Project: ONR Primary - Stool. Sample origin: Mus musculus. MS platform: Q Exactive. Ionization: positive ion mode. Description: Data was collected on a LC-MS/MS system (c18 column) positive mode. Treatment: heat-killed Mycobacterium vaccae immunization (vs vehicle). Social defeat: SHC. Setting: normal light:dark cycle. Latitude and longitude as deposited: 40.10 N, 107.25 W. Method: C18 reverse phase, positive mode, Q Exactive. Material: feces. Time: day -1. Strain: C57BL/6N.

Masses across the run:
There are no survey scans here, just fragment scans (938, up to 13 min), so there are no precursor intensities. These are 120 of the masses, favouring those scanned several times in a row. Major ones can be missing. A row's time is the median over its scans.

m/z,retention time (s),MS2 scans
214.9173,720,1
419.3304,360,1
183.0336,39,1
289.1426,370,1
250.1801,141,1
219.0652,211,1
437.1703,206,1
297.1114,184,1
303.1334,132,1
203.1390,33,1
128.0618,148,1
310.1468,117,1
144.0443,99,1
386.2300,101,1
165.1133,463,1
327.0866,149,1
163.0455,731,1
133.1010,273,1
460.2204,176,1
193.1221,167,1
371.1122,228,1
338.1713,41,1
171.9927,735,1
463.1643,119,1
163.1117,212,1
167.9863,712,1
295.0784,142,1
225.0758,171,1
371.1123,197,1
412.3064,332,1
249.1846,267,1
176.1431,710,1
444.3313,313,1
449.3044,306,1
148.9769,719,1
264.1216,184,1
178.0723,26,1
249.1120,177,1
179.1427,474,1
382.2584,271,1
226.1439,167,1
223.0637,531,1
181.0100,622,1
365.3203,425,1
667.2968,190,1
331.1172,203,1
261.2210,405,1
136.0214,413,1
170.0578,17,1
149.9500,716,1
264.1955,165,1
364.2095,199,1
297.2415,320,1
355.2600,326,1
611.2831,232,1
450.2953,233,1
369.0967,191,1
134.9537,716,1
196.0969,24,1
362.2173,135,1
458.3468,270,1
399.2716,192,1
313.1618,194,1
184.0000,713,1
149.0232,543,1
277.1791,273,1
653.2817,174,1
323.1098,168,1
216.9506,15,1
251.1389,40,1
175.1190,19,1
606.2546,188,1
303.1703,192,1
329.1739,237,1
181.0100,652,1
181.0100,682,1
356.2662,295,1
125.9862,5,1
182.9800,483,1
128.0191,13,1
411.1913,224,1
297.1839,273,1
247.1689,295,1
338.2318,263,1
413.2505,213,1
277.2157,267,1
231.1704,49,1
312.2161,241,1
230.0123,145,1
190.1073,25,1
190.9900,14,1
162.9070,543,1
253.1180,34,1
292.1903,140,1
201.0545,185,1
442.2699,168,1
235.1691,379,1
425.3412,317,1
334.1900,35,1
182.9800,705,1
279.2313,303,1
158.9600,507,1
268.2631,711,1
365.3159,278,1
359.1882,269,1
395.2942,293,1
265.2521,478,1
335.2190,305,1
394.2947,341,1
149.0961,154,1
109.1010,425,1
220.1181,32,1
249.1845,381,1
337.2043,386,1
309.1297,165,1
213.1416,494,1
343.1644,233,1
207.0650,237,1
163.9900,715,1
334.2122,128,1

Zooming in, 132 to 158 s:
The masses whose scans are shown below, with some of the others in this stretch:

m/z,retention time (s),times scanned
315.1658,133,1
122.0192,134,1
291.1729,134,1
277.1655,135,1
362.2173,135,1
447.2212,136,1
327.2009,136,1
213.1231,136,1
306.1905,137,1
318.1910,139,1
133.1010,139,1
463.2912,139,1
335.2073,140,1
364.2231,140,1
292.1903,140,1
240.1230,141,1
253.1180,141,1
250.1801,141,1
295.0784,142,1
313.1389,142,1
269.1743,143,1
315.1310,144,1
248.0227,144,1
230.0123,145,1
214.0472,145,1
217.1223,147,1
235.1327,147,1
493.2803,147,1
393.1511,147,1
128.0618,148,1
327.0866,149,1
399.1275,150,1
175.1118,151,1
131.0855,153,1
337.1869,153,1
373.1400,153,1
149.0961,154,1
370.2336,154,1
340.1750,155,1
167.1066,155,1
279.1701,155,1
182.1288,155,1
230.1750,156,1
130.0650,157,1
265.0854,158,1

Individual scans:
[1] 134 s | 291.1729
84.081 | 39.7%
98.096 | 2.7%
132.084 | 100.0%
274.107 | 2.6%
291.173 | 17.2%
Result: Likely formula C13H26N2O3S ([M+H]+, ion C13H27N2O3S+). Likely class: Carboxylic acids and derivatives.
Assigned peaks:
- m/z 84.081 C5H10N+
- m/z 132.084 C6H14NS+
- m/z 291.173 C13H27N2O3S+ (precursor)

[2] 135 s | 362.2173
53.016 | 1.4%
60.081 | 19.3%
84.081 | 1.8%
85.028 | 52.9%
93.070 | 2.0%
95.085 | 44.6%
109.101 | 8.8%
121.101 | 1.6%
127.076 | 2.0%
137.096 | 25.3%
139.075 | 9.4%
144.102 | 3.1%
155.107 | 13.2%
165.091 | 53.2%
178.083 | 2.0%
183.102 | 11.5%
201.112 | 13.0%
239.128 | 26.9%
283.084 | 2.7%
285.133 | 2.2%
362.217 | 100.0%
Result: [M+H]+ of CAR 10:1;O3, C17H31NO7.
Assigned peaks:
- m/z 60.081 C3H10N+
- m/z 85.028 C4H5O2+
- m/z 95.085 C7H11+
- m/z 109.101 C8H13+
- m/z 137.096 C9H13O+
- m/z 139.075 C8H11O2+
- m/z 144.102 C7H14NO2+
- m/z 155.107 C9H15O2+
- m/z 165.091 C10H13O2+
- m/z 183.102 C10H15O3+
- m/z 201.112 C10H17O4+
- m/z 285.133 C14H21O6+
- m/z 362.217 C17H32NO7+ (precursor)

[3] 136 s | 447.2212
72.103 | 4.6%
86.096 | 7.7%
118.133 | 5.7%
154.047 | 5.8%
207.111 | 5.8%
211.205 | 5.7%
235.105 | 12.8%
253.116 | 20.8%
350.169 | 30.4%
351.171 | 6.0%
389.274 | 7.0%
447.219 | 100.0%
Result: Likely formula C20H32N4O6 ([M+Na]+, ion C20H32N4NaO6+). Likely class: Polypeptides.
Assigned peaks:
- m/z 86.096 C5H12N+
- m/z 118.133 C5H16N3+
- m/z 154.047 C5H9NNaO3+
- m/z 207.111 C9H16N2NaO2+
- m/z 211.205 C14H27O+
- m/z 235.105 C10H16N2NaO3+
- m/z 253.116 C10H18N2NaO4+
- m/z 350.169 C15H25N3NaO5+ (loss of C5H7NO)
- m/z 447.219 C20H32N4NaO6+ (precursor)

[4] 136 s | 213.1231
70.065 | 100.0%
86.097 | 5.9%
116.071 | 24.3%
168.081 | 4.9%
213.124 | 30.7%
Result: [M+H]+ of C10H16N2O3; a weak lead is Pro-Pro, O=C(O)C1CCCN1C(=O)C1CCCN1 or something close to it. Likely class: Carboxylic acids and derivatives.
Assigned peaks:
- m/z 70.065 C4H8N+
- m/z 86.097 C5H12N+
- m/z 116.071 C5H10NO2+ (loss of C5H7NO)
- m/z 213.124 C10H17N2O3+ (precursor)

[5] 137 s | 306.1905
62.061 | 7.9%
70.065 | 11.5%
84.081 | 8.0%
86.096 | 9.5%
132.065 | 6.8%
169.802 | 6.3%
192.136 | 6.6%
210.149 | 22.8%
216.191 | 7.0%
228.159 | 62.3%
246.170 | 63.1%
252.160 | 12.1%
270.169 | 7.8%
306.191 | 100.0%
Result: Ion formula C14H28NO6+; adduct and structure open.
Assigned peaks:
- m/z 62.061 C2H8NO+
- m/z 70.065 C4H8N+
- m/z 84.081 C5H10N+
- m/z 86.096 C5H12N+
- m/z 132.065 C5H10NO3+
- m/z 210.149 C12H20NO2+
- m/z 228.159 C12H22NO3+ (loss of C2H6O3)
- m/z 246.170 C12H24NO4+ (loss of C2H4O2)
- m/z 252.160 C14H22NO3+ (loss of 3 H2O)
- m/z 270.169 C14H24NO4+ (loss of 2 H2O)
- m/z 306.191 C14H28NO6+ (precursor)

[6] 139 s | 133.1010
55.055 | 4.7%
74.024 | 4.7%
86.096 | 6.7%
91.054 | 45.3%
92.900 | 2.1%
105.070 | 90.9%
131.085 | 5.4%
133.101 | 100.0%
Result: Ion formula C10H13+; adduct and structure open.
Assigned peaks:
- m/z 55.055 C4H7+ (loss of C6H6)
- m/z 91.054 C7H7+ (loss of C3H6)
- m/z 105.070 C8H9+ (loss of C2H4)
- m/z 133.101 C10H13+ (precursor)

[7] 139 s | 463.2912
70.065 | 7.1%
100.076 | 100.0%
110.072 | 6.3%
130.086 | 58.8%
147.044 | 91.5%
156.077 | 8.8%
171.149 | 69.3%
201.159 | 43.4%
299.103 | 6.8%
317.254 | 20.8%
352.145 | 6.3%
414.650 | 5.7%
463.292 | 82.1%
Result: Likely formula C24H38N4O5 ([M+H]+, ion C24H39N4O5+).
Assigned peaks:
- m/z 70.065 C4H8N+
- m/z 100.076 C5H10NO+
- m/z 110.072 C5H8N3+
- m/z 130.086 C6H12NO2+
- m/z 147.044 C9H7O2+
- m/z 156.077 C6H10N3O2+
- m/z 171.149 C9H19N2O+
- m/z 201.159 C10H21N2O2+
- m/z 317.254 C15H33N4O3+
- m/z 463.292 C24H39N4O5+ (precursor)
Possible structures for C24H38N4O5 [M+H]+ (probability):
- 39% CNCC1Oc2ccc(NC(=O)CCN3CCOCC3)cc2CC(=O)N(C(C)CO)CC1C
- 3% CNCC1Oc2ccc(NC(=O)CCN3CCOCC3)c(O)c2CC(=O)N(C(C)C)CC1C (in silico)
- 58% none of these

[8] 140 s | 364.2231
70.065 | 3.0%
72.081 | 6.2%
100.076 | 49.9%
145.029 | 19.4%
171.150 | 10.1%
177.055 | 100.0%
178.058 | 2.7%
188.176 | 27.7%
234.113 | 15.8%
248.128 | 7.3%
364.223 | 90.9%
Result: Likely formula C19H29N3O4 ([M+H]+, ion C19H30N3O4+).
Assigned peaks:
- m/z 72.081 C4H10N+
- m/z 100.076 C5H10NO+
- m/z 145.029 C9H5O2+
- m/z 171.150 C9H19N2O+
- m/z 177.055 C10H9O3+
- m/z 188.176 C9H22N3O+
- m/z 234.113 C13H16NO3+
- m/z 248.128 C14H18NO3+
- m/z 364.223 C19H30N3O4+ (precursor)
Possible structures for C19H29N3O4 [M+H]+ (probability):
- 12% COc1cc(C=CC(=O)NCCCCNCCCNC(C)=O)ccc1O (in silico)
- 7% COc1cc(C=CC(=O)NCCCNCCCCNC(C)=O)ccc1O (in silico)
- 81% none of these

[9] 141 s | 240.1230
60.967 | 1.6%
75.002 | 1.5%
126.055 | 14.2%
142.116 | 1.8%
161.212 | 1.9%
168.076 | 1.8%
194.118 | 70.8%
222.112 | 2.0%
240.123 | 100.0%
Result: Likely formula C12H17NO4 ([M+H]+, ion C12H18NO4+). Likely class: Carboxylic acids and derivatives.
Assigned peaks:
- m/z 126.055 C6H8NO2+
- m/z 194.118 C11H16NO2+ (loss of CH2O2)
- m/z 240.123 C12H18NO4+ (precursor)

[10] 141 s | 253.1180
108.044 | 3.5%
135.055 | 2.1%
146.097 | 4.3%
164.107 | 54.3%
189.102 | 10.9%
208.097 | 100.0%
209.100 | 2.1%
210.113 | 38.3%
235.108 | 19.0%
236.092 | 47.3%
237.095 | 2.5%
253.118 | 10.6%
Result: Likely formula C12H16N2O4 ([M+H]+, ion C12H17N2O4+).
Assigned peaks:
- m/z 146.097 C10H12N+
- m/z 164.107 C10H14NO+ (loss of C2H3NO3)
- m/z 189.102 C11H13N2O+ (loss of CH2O2 + H2O)
- m/z 208.097 C11H14NO3+ (loss of CH3NO)
- m/z 210.113 C11H16NO3+ (loss of HNCO)
- m/z 235.108 C12H15N2O3+ (loss of H2O)
- m/z 236.092 C12H14NO4+ (loss of NH3)
- m/z 253.118 C12H17N2O4+ (precursor)

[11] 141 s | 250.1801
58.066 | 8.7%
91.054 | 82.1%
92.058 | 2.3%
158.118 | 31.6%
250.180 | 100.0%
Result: Likely formula C15H24NO2 ([M]+, ion C15H24NO2+). Likely class: Benzene and substituted derivatives.
Assigned peaks:
- m/z 58.066 C3H8N+
- m/z 91.054 C7H7+
- m/z 158.118 C8H16NO2+ (loss of C7H8)
- m/z 250.180 C15H24NO2+ (precursor)
Possible structures for C15H24NO2 [M]+ (probability):
- 23% C[N+](C)(CCCCCC(=O)O)Cc1ccccc1 (in silico)
- 77% none of these

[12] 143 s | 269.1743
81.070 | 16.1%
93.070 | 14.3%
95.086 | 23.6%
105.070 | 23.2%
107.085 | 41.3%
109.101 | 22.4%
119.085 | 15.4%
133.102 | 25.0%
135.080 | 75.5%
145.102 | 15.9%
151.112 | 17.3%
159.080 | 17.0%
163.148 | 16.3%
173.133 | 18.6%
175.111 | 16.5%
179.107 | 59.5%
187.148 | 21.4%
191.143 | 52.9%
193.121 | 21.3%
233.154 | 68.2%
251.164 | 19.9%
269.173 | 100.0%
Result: Ion formula C15H25O4+; adduct and structure open.
Assigned peaks:
- m/z 81.070 C6H9+
- m/z 93.070 C7H9+
- m/z 95.086 C7H11+
- m/z 105.070 C8H9+
- m/z 107.085 C8H11+
- m/z 109.101 C8H13+
- m/z 119.085 C9H11+
- m/z 133.102 C10H13+
- m/z 135.080 C9H11O+
- m/z 145.102 C11H13+
- m/z 151.112 C10H15O+
- m/z 163.148 C12H19+
- m/z 173.133 C13H17+
- m/z 175.111 C12H15O+
- m/z 179.107 C11H15O2+ (loss of C4H10O2)
- m/z 187.148 C14H19+
- m/z 191.143 C13H19O+ (loss of C2H6O3)
- m/z 193.121 C12H17O2+ (loss of C3H8O2)
- m/z 233.154 C15H21O2+ (loss of 2 H2O)
- m/z 251.164 C15H23O3+ (loss of H2O)
- m/z 269.173 C15H25O4+ (precursor)

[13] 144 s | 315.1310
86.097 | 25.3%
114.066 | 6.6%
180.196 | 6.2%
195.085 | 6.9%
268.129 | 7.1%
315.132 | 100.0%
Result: By mass alone: 114.066 C4H8N3O+, 86.097 C5H12N+.

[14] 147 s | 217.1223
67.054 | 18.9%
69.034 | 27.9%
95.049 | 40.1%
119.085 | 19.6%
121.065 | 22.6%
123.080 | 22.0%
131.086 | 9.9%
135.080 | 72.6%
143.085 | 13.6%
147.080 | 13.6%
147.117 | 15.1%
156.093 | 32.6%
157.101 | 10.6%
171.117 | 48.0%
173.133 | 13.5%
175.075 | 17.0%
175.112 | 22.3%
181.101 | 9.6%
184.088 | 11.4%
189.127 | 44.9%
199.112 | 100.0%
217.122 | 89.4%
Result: Ion formula C14H17O2+; adduct and structure open.
Assigned peaks:
- m/z 67.054 C5H7+
- m/z 69.034 C4H5O+
- m/z 95.049 C6H7O+
- m/z 119.085 C9H11+ (loss of C5H6O2)
- m/z 121.065 C8H9O+ (loss of C6H8O)
- m/z 123.080 C8H11O+ (loss of C6H6O)
- m/z 131.086 C10H11+ (loss of C4H6O2)
- m/z 135.080 C9H11O+ (loss of C5H6O)
- m/z 143.085 C11H11+ (loss of C3H6O2)
- m/z 147.080 C10H11O+ (loss of C4H6O)
- m/z 147.117 C11H15+ (loss of C3H2O2)
- m/z 156.093 C12H12+•
- m/z 157.101 C12H13+ (loss of C2H4O2)
- m/z 171.117 C13H15+ (loss of CH2O2)
- m/z 173.133 C13H17+ (loss of CO2)
- m/z 175.075 C11H11O2+ (loss of C3H6)
- m/z 175.112 C12H15O+ (loss of C2H2O)
- m/z 181.101 C14H13+ (loss of 2 H2O)
- m/z 184.088 C13H12O+•
- m/z 189.127 C13H17O+ (loss of CO)
- m/z 199.112 C14H15O+ (loss of H2O)
- m/z 217.122 C14H17O2+ (precursor)

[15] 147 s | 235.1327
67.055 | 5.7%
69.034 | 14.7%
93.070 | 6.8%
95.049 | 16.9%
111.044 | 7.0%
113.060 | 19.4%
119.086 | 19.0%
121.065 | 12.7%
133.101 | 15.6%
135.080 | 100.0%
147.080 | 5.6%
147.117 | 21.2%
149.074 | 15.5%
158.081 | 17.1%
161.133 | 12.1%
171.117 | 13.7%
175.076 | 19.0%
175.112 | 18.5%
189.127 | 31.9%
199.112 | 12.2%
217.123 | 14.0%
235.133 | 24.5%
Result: Ion formula C14H19O3+; adduct and structure open.
Assigned peaks:
- m/z 67.055 C5H7+
- m/z 69.034 C4H5O+
- m/z 93.070 C7H9+
- m/z 95.049 C6H7O+
- m/z 111.044 C6H7O2+
- m/z 113.060 C6H9O2+
- m/z 119.086 C9H11+
- m/z 121.065 C8H9O+
- m/z 133.101 C10H13+
- m/z 135.080 C9H11O+
- m/z 147.080 C10H11O+ (loss of C4H8O2)
- m/z 147.117 C11H15+ (loss of C3H4O3)
- m/z 161.133 C12H17+ (loss of C2H2O3)
- m/z 171.117 C13H15+ (loss of CH2O2 + H2O)
- m/z 175.076 C11H11O2+ (loss of C3H8O)
- m/z 175.112 C12H15O+ (loss of C2H4O2)
- m/z 189.127 C13H17O+ (loss of CH2O2)
- m/z 199.112 C14H15O+ (loss of 2 H2O)
- m/z 217.123 C14H17O2+ (loss of H2O)
- m/z 235.133 C14H19O3+ (precursor)

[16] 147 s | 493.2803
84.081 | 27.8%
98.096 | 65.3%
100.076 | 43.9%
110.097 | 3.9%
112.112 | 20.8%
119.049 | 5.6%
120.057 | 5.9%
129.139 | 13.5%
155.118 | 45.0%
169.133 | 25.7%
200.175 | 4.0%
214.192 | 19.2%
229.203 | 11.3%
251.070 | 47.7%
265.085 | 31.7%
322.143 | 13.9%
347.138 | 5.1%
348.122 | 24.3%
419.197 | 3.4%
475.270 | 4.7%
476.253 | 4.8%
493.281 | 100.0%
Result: Likely formula C28H36N4O4 ([M+H]+, ion C28H37N4O4+).
Assigned peaks:
- m/z 84.081 C5H10N+
- m/z 98.096 C6H12N+
- m/z 100.076 C5H10NO+
- m/z 110.097 C7H12N+
- m/z 112.112 C7H14N+
- m/z 119.049 C8H7O+
- m/z 129.139 C7H17N2+
- m/z 155.118 C8H15N2O+
- m/z 169.133 C9H17N2O+
- m/z 200.175 C10H22N3O+
- m/z 214.192 C11H24N3O+
- m/z 229.203 C11H25N4O+
- m/z 251.070 C16H11O3+
- m/z 265.085 C17H13O3+
- m/z 322.143 C20H20NO3+
- m/z 347.138 C21H19N2O3+
- m/z 348.122 C21H18NO4+
- m/z 419.197 C25H27N2O4+ (loss of C3H10N2)
- m/z 475.270 C28H35N4O3+ (loss of H2O)
- m/z 476.253 C28H34N3O4+ (loss of NH3)
- m/z 493.281 C28H37N4O4+ (precursor)
Possible structures for C28H36N4O4 [M+H]+ (probability):
- 28% O=C1C2c3cc(ccc3OC2c2ccc(O)cc2)C2CC(O)=NCCCN1CCCCNCCCN2
- 17% O=C1CC2NCCCNCCCCN(CCCN1)C(=O)C=Cc1ccc(O)c(c1)Oc1ccc2cc1
- 5% O=C1CC2NCCCCNCCCN(CCCN1)C(=O)C1c3cc2ccc3OC1c1ccc(O)cc1
- 4% O=C1CC2NCCCNCCCCN(CCCN1)C(=O)C1c3c(cccc32)OC1c1ccc(O)cc1
- 46% none of these

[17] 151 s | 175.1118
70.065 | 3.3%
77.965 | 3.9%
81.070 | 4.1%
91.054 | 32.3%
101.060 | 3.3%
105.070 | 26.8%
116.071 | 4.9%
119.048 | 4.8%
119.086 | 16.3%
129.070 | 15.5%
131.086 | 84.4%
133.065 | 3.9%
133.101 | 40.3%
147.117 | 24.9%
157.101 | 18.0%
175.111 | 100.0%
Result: Ion formula C12H15O+; adduct and structure open.
Assigned peaks:
- m/z 81.070 C6H9+ (loss of C6H6O)
- m/z 91.054 C7H7+ (loss of C5H8O)
- m/z 105.070 C8H9+ (loss of C4H6O)
- m/z 119.048 C8H7O+ (loss of C4H8)
- m/z 119.086 C9H11+ (loss of C3H4O)
- m/z 129.070 C10H9+ (loss of C2H6O)
- m/z 131.086 C10H11+ (loss of C2H4O)
- m/z 133.065 C9H9O+ (loss of C3H6)
- m/z 133.101 C10H13+ (loss of C2H2O)
- m/z 147.117 C11H15+ (loss of CO)
- m/z 157.101 C12H13+ (loss of H2O)
- m/z 175.111 C12H15O+ (precursor)

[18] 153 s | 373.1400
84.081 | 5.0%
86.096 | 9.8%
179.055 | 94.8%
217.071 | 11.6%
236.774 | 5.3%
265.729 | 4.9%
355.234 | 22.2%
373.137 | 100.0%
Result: By mass alone: 86.096 C5H12N+, 84.081 C5H10N+. Tentative formulas, best first: C19H21N2O6+, score 0.14; C20H25N2OS2+, score 0.12.

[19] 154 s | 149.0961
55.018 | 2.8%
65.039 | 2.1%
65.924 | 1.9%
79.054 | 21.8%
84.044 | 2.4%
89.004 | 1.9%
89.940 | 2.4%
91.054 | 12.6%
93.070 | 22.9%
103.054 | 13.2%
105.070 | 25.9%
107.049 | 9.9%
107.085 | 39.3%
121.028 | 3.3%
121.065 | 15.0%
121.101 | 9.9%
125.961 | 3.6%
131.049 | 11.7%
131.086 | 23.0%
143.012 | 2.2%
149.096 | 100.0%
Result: Ion formula C10H13O+; adduct and structure open.
Assigned peaks:
- m/z 55.018 C3H3O+ (loss of C7H10)
- m/z 65.039 C5H5+ (loss of C5H8O)
- m/z 79.054 C6H7+ (loss of C4H6O)
- m/z 91.054 C7H7+ (loss of C3H6O)
- m/z 93.070 C7H9+ (loss of C3H4O)
- m/z 103.054 C8H7+ (loss of C2H6O)
- m/z 105.070 C8H9+ (loss of C2H4O)
- m/z 107.049 C7H7O+ (loss of C3H6)
- m/z 107.085 C8H11+ (loss of C2H2O)
- m/z 121.065 C8H9O+ (loss of C2H4)
- m/z 121.101 C9H13+ (loss of CO)
- m/z 131.086 C10H11+ (loss of H2O)
- m/z 149.096 C10H13O+ (precursor)

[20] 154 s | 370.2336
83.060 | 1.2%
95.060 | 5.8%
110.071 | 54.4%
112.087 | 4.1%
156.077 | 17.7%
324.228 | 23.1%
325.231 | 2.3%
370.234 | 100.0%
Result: Ion formula probably C18H32N3O5+. Likely class: Carboxylic acids and derivatives.
Assigned peaks:
- m/z 95.060 C5H7N2+
- m/z 110.071 C5H8N3+
- m/z 112.087 C5H10N3+
- m/z 156.077 C6H10N3O2+
- m/z 324.228 C17H30N3O3+ (loss of CH2O2)
- m/z 370.234 C18H32N3O5+ (precursor)

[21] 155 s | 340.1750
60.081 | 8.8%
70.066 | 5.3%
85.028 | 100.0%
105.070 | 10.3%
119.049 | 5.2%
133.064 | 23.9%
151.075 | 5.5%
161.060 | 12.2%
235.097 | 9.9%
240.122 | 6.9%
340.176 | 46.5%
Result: Ion formula C17H26NO6+; adduct and structure open. Likely class: Fatty Acyls.
Assigned peaks:
- m/z 60.081 C3H10N+
- m/z 70.066 C4H8N+
- m/z 85.028 C4H5O2+
- m/z 105.070 C8H9+
- m/z 119.049 C8H7O+
- m/z 133.064 C9H9O+
- m/z 151.075 C9H11O2+
- m/z 161.060 C10H9O2+
- m/z 235.097 C13H15O4+
- m/z 340.176 C17H26NO6+ (precursor)

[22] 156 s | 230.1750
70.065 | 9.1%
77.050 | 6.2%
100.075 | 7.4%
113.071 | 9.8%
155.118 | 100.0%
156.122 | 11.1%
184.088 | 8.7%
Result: Ion formula probably C12H24NO3+.

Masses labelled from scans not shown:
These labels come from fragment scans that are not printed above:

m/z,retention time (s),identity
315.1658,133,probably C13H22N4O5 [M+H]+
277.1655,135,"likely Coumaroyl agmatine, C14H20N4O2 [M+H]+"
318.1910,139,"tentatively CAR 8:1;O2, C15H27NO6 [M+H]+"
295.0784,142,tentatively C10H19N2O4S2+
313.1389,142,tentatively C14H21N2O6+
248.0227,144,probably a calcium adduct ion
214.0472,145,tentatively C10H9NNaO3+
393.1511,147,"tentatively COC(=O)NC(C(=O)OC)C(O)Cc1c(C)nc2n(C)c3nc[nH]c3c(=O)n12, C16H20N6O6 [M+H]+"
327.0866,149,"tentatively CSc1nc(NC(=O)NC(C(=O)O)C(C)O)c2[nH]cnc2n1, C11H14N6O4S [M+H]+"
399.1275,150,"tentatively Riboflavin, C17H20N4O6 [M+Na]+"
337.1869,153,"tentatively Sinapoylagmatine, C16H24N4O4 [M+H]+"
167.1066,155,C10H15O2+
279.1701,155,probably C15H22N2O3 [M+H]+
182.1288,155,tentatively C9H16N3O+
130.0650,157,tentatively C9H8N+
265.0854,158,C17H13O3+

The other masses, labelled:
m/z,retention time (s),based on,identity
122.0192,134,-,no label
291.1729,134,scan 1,probably C13H26N2O3S [M+H]+
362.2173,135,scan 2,"CAR 10:1;O3, C17H31NO7 [M+H]+"
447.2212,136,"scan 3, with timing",probably [2M+Na]+ of the molecule that gives 213.1231 (tentatively Pro-Pro or an isomer)
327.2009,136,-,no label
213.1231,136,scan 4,"tentatively Pro-Pro or an isomer, C10H16N2O3 [M+H]+"
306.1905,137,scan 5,C14H28NO6+
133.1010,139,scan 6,C10H13+
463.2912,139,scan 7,probably C24H38N4O5 [M+H]+
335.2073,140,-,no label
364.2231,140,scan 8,probably C19H29N3O4 [M+H]+
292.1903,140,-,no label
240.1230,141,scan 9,probably C12H17NO4 [M+H]+
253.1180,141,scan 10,probably C12H16N2O4 [M+H]+
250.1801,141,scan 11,probably C15H24NO2 [M]+
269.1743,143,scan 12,C15H25O4+
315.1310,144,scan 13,no label
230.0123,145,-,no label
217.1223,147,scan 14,C14H17O2+
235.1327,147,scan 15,C14H19O3+
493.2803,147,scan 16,probably C28H36N4O4 [M+H]+
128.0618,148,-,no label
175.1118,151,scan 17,C12H15O+
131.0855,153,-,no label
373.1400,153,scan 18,no label
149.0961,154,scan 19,C10H13O+
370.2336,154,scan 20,tentatively C18H32N3O5+
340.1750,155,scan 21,C17H26NO6+
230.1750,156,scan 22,tentatively C12H24NO3+

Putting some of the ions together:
- At 136 s, 2 masses probably come from one molecule, tentatively Pro-Pro or an isomer (C10H16N2O3): 213.1231 [M+H]+ and 447.2212 [2M+Na]+.